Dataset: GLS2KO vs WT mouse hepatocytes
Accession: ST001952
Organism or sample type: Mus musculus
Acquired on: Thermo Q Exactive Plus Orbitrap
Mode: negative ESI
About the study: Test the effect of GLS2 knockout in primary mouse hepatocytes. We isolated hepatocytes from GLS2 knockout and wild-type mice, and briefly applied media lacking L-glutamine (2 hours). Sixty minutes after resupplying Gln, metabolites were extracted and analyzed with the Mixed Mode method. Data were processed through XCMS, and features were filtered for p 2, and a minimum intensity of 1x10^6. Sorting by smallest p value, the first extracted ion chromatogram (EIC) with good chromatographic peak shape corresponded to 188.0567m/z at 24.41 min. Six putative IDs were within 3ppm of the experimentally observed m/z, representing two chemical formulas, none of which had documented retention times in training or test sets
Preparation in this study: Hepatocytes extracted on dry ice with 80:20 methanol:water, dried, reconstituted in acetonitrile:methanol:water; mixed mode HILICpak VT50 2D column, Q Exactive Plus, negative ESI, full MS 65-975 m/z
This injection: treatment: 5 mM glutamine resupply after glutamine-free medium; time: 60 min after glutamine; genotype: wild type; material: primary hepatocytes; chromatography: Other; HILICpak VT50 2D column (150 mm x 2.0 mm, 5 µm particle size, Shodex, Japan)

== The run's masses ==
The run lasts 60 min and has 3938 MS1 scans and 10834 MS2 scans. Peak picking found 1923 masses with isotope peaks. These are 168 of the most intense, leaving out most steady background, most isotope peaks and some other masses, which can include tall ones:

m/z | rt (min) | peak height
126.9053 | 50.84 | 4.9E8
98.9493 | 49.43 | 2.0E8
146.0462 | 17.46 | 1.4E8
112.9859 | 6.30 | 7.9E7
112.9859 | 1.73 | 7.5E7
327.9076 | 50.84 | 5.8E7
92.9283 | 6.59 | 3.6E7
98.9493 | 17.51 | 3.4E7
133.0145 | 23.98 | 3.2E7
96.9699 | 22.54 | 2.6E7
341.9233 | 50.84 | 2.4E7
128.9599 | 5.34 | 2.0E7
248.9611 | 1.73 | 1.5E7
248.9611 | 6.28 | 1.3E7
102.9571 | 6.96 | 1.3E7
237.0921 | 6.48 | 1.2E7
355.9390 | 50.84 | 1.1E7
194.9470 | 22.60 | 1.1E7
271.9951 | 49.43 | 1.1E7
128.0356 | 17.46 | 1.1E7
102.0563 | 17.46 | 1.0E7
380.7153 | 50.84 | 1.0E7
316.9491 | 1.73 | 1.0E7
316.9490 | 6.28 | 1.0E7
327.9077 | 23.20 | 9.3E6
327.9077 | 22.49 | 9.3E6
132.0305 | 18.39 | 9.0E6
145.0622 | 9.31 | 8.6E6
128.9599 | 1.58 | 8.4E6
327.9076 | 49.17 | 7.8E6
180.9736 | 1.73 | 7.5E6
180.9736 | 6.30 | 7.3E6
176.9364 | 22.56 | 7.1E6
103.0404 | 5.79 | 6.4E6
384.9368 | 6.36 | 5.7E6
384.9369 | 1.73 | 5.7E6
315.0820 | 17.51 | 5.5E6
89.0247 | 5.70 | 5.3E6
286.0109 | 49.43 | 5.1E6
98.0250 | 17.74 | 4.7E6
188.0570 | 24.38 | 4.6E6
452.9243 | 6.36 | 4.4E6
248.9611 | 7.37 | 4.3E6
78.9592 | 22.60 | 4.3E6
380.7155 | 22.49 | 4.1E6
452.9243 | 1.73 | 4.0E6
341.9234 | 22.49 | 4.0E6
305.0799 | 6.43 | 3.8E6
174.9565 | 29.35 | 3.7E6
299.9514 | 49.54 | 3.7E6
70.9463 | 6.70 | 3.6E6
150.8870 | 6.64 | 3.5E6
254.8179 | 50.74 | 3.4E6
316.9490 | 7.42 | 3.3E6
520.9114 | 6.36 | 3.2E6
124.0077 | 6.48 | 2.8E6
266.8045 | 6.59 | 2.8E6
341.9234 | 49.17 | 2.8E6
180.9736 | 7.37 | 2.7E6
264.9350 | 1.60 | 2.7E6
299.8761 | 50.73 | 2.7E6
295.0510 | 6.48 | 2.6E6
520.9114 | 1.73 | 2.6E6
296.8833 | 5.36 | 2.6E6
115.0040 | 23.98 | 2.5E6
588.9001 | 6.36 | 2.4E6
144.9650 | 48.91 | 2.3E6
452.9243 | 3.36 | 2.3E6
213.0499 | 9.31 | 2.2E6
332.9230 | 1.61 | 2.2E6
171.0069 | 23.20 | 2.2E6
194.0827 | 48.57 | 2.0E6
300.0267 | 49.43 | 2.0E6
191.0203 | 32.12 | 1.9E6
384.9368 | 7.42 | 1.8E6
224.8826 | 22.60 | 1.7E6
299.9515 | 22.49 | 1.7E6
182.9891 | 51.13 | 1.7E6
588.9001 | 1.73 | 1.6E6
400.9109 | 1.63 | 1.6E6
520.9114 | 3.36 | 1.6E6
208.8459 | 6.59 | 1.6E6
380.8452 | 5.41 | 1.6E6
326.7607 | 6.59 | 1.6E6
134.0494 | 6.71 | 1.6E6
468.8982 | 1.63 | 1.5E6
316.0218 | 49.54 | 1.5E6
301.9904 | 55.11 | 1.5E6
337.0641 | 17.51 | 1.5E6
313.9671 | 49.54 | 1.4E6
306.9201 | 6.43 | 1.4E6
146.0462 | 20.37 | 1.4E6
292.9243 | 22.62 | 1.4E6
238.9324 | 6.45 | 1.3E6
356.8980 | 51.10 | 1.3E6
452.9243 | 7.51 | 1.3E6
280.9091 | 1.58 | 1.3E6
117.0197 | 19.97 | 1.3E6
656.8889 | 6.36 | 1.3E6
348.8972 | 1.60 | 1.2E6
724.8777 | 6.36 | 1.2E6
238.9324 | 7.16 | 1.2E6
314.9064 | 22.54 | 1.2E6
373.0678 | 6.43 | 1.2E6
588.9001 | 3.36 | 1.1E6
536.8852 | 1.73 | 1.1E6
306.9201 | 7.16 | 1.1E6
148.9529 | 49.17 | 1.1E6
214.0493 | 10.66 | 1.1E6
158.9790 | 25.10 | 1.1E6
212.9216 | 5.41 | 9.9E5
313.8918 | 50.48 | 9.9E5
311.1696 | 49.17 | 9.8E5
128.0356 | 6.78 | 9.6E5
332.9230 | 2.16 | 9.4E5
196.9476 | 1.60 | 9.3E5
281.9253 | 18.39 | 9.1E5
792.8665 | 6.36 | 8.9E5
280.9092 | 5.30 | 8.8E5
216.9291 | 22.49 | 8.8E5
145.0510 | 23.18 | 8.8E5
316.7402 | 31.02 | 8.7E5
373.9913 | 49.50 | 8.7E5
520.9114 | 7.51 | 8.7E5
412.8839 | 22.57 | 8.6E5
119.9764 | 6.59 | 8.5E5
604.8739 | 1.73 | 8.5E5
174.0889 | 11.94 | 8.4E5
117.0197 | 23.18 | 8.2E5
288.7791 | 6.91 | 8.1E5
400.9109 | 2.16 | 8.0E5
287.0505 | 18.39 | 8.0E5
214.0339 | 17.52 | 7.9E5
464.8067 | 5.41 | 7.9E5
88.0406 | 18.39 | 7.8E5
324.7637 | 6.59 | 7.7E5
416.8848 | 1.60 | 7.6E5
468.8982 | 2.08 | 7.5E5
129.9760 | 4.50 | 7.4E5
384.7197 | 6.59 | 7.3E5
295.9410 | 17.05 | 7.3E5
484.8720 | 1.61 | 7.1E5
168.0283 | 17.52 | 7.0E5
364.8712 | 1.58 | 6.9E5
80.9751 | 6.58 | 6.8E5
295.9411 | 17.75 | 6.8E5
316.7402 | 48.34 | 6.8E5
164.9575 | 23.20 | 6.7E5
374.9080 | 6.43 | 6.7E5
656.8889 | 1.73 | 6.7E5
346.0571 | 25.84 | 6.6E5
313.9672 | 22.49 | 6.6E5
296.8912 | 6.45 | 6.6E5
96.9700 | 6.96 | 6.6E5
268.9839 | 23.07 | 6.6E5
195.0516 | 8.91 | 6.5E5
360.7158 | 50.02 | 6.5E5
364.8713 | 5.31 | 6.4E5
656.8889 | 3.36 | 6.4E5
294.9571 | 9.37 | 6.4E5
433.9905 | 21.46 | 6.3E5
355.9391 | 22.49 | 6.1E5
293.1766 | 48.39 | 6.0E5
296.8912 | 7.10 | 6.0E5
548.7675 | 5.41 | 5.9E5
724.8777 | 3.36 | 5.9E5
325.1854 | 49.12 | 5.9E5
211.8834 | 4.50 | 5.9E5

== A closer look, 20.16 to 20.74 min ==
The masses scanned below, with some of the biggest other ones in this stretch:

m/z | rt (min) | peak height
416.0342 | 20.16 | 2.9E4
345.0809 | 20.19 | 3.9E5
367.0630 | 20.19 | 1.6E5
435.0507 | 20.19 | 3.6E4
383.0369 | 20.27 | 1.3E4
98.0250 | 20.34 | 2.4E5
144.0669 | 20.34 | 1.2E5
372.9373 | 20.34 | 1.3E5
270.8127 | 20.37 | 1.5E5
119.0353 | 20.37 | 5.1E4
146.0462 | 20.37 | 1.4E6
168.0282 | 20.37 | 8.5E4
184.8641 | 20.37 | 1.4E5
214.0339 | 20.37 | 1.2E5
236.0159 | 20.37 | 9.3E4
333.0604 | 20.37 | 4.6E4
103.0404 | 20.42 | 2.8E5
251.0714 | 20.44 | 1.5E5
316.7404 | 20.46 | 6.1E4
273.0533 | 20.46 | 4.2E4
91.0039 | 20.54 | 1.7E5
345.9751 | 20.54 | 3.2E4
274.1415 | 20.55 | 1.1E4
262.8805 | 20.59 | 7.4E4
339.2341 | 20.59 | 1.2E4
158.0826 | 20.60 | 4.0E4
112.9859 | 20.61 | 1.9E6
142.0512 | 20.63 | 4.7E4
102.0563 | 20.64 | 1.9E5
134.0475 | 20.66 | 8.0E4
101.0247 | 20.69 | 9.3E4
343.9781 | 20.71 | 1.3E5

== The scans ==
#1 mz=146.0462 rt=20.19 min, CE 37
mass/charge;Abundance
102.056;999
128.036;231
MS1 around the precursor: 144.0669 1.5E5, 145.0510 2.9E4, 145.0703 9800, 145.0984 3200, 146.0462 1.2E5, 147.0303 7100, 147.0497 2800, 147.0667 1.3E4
Likely glutamic acid, NC(CCC(=O)O)C(=O)O or a close isomer (C5H9NO4, [M-H]-). Class: Carboxylic acids and derivatives.
Structure candidates for C5H9NO4 [M-H]-, most likely first:
- 0.48 glutamic acid, NC(CCC(=O)O)C(=O)O
- 0.52 something else
Peaks:
- 102.056 = C4H8NO2- (loss of CO2)
- 128.036 = C5H6NO3- (loss of H2O)

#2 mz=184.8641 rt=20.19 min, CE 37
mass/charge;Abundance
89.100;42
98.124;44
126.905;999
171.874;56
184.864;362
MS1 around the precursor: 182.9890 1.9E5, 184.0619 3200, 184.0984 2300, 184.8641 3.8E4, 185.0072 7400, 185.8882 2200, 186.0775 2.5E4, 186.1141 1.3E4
Likely inorganic or metal-containing ion.

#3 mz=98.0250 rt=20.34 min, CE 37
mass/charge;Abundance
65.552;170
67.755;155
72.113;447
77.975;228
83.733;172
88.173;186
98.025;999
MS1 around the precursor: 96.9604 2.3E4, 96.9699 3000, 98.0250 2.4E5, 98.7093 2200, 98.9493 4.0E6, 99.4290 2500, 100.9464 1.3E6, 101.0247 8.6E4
Composition C4H4NO2-; not identified further. A better scan would help confirm this. Much of the strong signal is not assigned to this ion.

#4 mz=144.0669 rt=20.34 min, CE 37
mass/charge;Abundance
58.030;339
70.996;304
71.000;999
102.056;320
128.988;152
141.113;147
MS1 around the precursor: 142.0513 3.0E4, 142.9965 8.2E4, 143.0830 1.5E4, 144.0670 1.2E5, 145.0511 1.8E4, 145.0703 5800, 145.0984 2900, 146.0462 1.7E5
Composition C6H10NO3-; not identified further.

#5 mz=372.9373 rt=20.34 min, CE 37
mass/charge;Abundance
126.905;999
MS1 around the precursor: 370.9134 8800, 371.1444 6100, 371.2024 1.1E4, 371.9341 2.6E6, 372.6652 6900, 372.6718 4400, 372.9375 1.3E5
Likely inorganic or metal-containing ion.

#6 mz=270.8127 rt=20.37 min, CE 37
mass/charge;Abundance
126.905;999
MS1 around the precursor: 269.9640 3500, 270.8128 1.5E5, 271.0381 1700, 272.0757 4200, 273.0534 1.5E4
Likely inorganic or metal-containing ion.

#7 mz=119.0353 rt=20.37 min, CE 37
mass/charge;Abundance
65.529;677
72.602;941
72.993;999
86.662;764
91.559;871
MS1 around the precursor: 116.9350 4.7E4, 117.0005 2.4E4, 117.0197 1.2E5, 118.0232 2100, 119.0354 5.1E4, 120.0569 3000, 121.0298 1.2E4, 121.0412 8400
Composition C4H7O4-; not identified further. A better scan would help confirm this. Much of the strong signal is not assigned to this ion.

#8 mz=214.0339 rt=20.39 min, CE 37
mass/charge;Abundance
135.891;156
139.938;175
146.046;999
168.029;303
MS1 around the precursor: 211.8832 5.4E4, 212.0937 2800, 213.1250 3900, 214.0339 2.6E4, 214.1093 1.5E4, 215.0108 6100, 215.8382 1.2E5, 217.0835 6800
This mass peaks at the same time as that of scan 1, and the two masses fit one molecule, C5H9NO4, as [M-H]- there and [M-H+HCOONa]- here. That would make the ion C6H9NNaO6-.
Peaks:
- 146.046 = C5H8NO4- (loss of CHNaO2)
- 168.029 = C5H7NNaO4- (loss of CH2O2)

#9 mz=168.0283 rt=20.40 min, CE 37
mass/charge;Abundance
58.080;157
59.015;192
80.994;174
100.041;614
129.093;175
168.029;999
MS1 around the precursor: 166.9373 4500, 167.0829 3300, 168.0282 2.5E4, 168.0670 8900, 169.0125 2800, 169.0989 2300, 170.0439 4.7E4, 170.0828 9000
This mass peaks at the same time as that of scan 1, and the two masses fit one molecule, C5H9NO4, as [M-H]- there and [M+Na-2H]- here. That would make the ion C5H7NNaO4-.

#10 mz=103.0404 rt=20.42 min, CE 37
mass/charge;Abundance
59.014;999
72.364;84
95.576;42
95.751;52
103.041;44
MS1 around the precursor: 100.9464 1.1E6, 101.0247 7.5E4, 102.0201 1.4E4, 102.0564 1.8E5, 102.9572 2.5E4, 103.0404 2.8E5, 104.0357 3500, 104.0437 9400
Composition C4H7O3-; not identified further. A better scan would help confirm this.
Peaks:
- 59.014 = C2H3O2- (loss of C2H4O)
- 103.041 = precursor

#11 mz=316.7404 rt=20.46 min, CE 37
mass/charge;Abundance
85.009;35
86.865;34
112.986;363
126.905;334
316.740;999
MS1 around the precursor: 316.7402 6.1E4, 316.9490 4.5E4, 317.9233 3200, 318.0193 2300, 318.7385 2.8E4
Likely inorganic or metal-containing ion.

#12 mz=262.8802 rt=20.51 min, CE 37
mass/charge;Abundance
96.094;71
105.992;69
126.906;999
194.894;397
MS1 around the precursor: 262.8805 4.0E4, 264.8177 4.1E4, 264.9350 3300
Likely inorganic or metal-containing ion.

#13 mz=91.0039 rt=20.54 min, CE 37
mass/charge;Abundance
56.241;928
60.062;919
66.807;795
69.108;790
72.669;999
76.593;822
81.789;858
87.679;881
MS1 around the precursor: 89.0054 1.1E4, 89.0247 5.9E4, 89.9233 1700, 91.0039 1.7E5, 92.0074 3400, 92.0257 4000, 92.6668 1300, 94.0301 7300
Best ion formula, uncertain: C2H3O4-. A better scan would help confirm this. Much of the strong signal is not assigned to this ion.

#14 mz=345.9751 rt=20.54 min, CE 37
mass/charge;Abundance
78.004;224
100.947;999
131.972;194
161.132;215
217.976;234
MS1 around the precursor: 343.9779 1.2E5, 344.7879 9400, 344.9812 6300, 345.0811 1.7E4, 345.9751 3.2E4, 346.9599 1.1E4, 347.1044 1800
Likely inorganic or metal-containing ion.

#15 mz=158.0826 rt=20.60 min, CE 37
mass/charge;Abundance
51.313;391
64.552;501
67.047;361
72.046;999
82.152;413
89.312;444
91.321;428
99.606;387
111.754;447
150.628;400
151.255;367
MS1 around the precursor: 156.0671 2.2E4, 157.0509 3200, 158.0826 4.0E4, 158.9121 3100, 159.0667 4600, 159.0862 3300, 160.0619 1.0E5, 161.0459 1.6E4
Composition C7H12NO3-; not identified further. A better scan would help confirm this. Much of the strong signal is not assigned to this ion.

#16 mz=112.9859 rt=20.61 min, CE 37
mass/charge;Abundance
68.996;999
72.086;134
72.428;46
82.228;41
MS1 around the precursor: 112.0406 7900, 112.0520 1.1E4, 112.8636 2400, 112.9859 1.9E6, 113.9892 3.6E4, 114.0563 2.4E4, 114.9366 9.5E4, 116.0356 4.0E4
[M-H]- of C2HF3O2, probably Trifluoroacetic acid, O=C(O)C(F)(F)F. A better scan would help confirm this.
Structure candidates for C2HF3O2 [M-H]-, most likely first:
- 0.74 Trifluoroacetic acid, O=C(O)C(F)(F)F
- 0.26 something else
Peaks:
- 68.996 = CF3- (loss of CO2)

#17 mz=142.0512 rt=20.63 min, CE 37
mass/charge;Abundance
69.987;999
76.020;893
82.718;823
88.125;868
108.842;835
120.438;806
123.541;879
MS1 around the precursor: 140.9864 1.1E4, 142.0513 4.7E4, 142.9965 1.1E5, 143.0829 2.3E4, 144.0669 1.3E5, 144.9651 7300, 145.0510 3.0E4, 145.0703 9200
Composition C6H8NO3-; not identified further. Much of the strong signal is not assigned to this ion.

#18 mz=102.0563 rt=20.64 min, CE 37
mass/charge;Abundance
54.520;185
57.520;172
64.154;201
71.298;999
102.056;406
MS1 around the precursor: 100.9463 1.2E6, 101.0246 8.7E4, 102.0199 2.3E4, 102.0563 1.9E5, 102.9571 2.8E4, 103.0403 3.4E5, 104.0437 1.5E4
Composition C4H8NO2-; not identified further. A better scan would help confirm this. Much of the strong signal is not assigned to this ion.

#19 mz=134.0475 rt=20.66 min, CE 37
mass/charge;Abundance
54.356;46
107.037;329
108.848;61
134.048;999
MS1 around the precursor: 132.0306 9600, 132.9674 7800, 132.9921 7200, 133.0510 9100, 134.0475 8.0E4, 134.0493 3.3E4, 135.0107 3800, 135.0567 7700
Likely formula C5H5N5 ([M-H]-, ion C5H4N5-). A better scan would help confirm this.
Structure candidates for C5H5N5 [M-H]-, most likely first:
- 0.43 Adenine, Nc1nc[nH]c2ncnc1-2
- 0.57 something else
Peaks:
- 107.037 = C4H3N4- (loss of HCN)
- 134.048 = precursor

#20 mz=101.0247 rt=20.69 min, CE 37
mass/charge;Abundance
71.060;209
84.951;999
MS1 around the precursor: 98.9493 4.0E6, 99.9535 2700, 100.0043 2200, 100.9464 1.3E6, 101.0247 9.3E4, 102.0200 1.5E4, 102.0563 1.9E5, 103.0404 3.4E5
Best ion formula, uncertain: C4H5O3-. The spectrum may be mixed.

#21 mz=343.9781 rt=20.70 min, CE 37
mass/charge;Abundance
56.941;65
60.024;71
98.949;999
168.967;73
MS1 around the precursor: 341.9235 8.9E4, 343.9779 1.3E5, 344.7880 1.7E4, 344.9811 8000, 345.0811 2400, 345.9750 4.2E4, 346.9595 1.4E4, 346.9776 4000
Likely inorganic or metal-containing ion.

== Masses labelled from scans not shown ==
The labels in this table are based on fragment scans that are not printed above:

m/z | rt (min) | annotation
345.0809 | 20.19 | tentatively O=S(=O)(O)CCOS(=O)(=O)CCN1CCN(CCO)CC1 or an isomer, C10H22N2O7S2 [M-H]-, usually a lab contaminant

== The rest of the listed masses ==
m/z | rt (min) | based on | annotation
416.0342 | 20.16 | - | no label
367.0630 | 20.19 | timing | probably [M+Na-2H]- of the molecule that gives 345.0809 (tentatively O=S(=O)(O)CCOS(=O)(=O)CCN1CCN(CCO)CC1 or an isomer), usually a lab contaminant
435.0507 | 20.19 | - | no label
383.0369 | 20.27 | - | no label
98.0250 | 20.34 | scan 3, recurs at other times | probably C4H4NO2- (the spectrum may be mixed) (perhaps background, or a peak's tail)
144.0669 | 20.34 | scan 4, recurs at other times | probably C6H10NO3- (perhaps background, or a peak's tail)
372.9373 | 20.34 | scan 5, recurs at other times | probably an inorganic or metal-containing ion (perhaps background, or a peak's tail)
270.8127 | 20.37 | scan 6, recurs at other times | probably an inorganic or metal-containing ion (perhaps background, or a peak's tail)
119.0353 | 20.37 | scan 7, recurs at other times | probably C4H7O4- (the spectrum may be mixed) (perhaps background, or a peak's tail)
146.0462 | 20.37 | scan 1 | likely glutamic acid or an isomer, C5H9NO4 [M-H]-
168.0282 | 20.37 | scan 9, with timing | probably [M+Na-2H]- of the molecule that gives 146.0462 (likely glutamic acid or an isomer)
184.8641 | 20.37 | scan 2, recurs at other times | probably an inorganic or metal-containing ion (perhaps background, or a peak's tail)
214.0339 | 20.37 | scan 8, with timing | probably [M-H+HCOONa]- of the molecule that gives 146.0462 (likely glutamic acid or an isomer)
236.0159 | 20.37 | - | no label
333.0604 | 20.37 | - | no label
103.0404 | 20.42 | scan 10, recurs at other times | probably C4H7O3- (perhaps background, or a peak's tail)
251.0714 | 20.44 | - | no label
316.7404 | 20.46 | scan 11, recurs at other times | probably an inorganic or metal-containing ion (perhaps background, or a peak's tail)
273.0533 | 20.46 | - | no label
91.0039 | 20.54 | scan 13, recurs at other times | tentatively C2H3O4- (the spectrum may be mixed) (perhaps background, or a peak's tail)
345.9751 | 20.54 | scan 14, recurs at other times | probably an inorganic or metal-containing ion (perhaps background, or a peak's tail)
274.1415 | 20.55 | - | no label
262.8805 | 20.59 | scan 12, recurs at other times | probably an inorganic or metal-containing ion (perhaps background, or a peak's tail)
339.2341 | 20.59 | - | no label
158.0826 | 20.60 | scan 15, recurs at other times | probably C7H12NO3- (the spectrum may be mixed) (perhaps background, or a peak's tail)
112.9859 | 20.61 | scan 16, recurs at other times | likely Trifluoroacetic acid, C2HF3O2 [M-H]-, usually a lab contaminant (perhaps background, or a peak's tail)
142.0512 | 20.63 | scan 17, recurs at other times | probably C6H8NO3- (the spectrum may be mixed) (perhaps background, or a peak's tail)
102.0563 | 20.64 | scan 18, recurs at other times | probably C4H8NO2- (the spectrum may be mixed) (perhaps background, or a peak's tail)
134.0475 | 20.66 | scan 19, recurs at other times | probably C5H5N5 [M-H]- (perhaps background, or a peak's tail)
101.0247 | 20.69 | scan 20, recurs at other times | tentatively C4H5O3- (the spectrum may be mixed) (perhaps background, or a peak's tail)
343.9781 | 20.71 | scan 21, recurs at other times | probably an inorganic or metal-containing ion (perhaps background, or a peak's tail)

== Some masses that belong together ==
- At 20.19 min, 2 masses probably come from one molecule, tentatively O=S(=O)(O)CCOS(=O)(=O)CCN1CCN(CCO)CC1 or an isomer (C10H22N2O7S2), usually a lab contaminant: 345.0809 [M-H]- and 367.0630 [M+Na-2H]-.
- At 20.37 min, 3 masses probably come from one molecule, likely glutamic acid or an isomer (C5H9NO4): 146.0462 [M-H]-, 168.0282 [M+Na-2H]- and 214.0339 [M-H+HCOONa]-.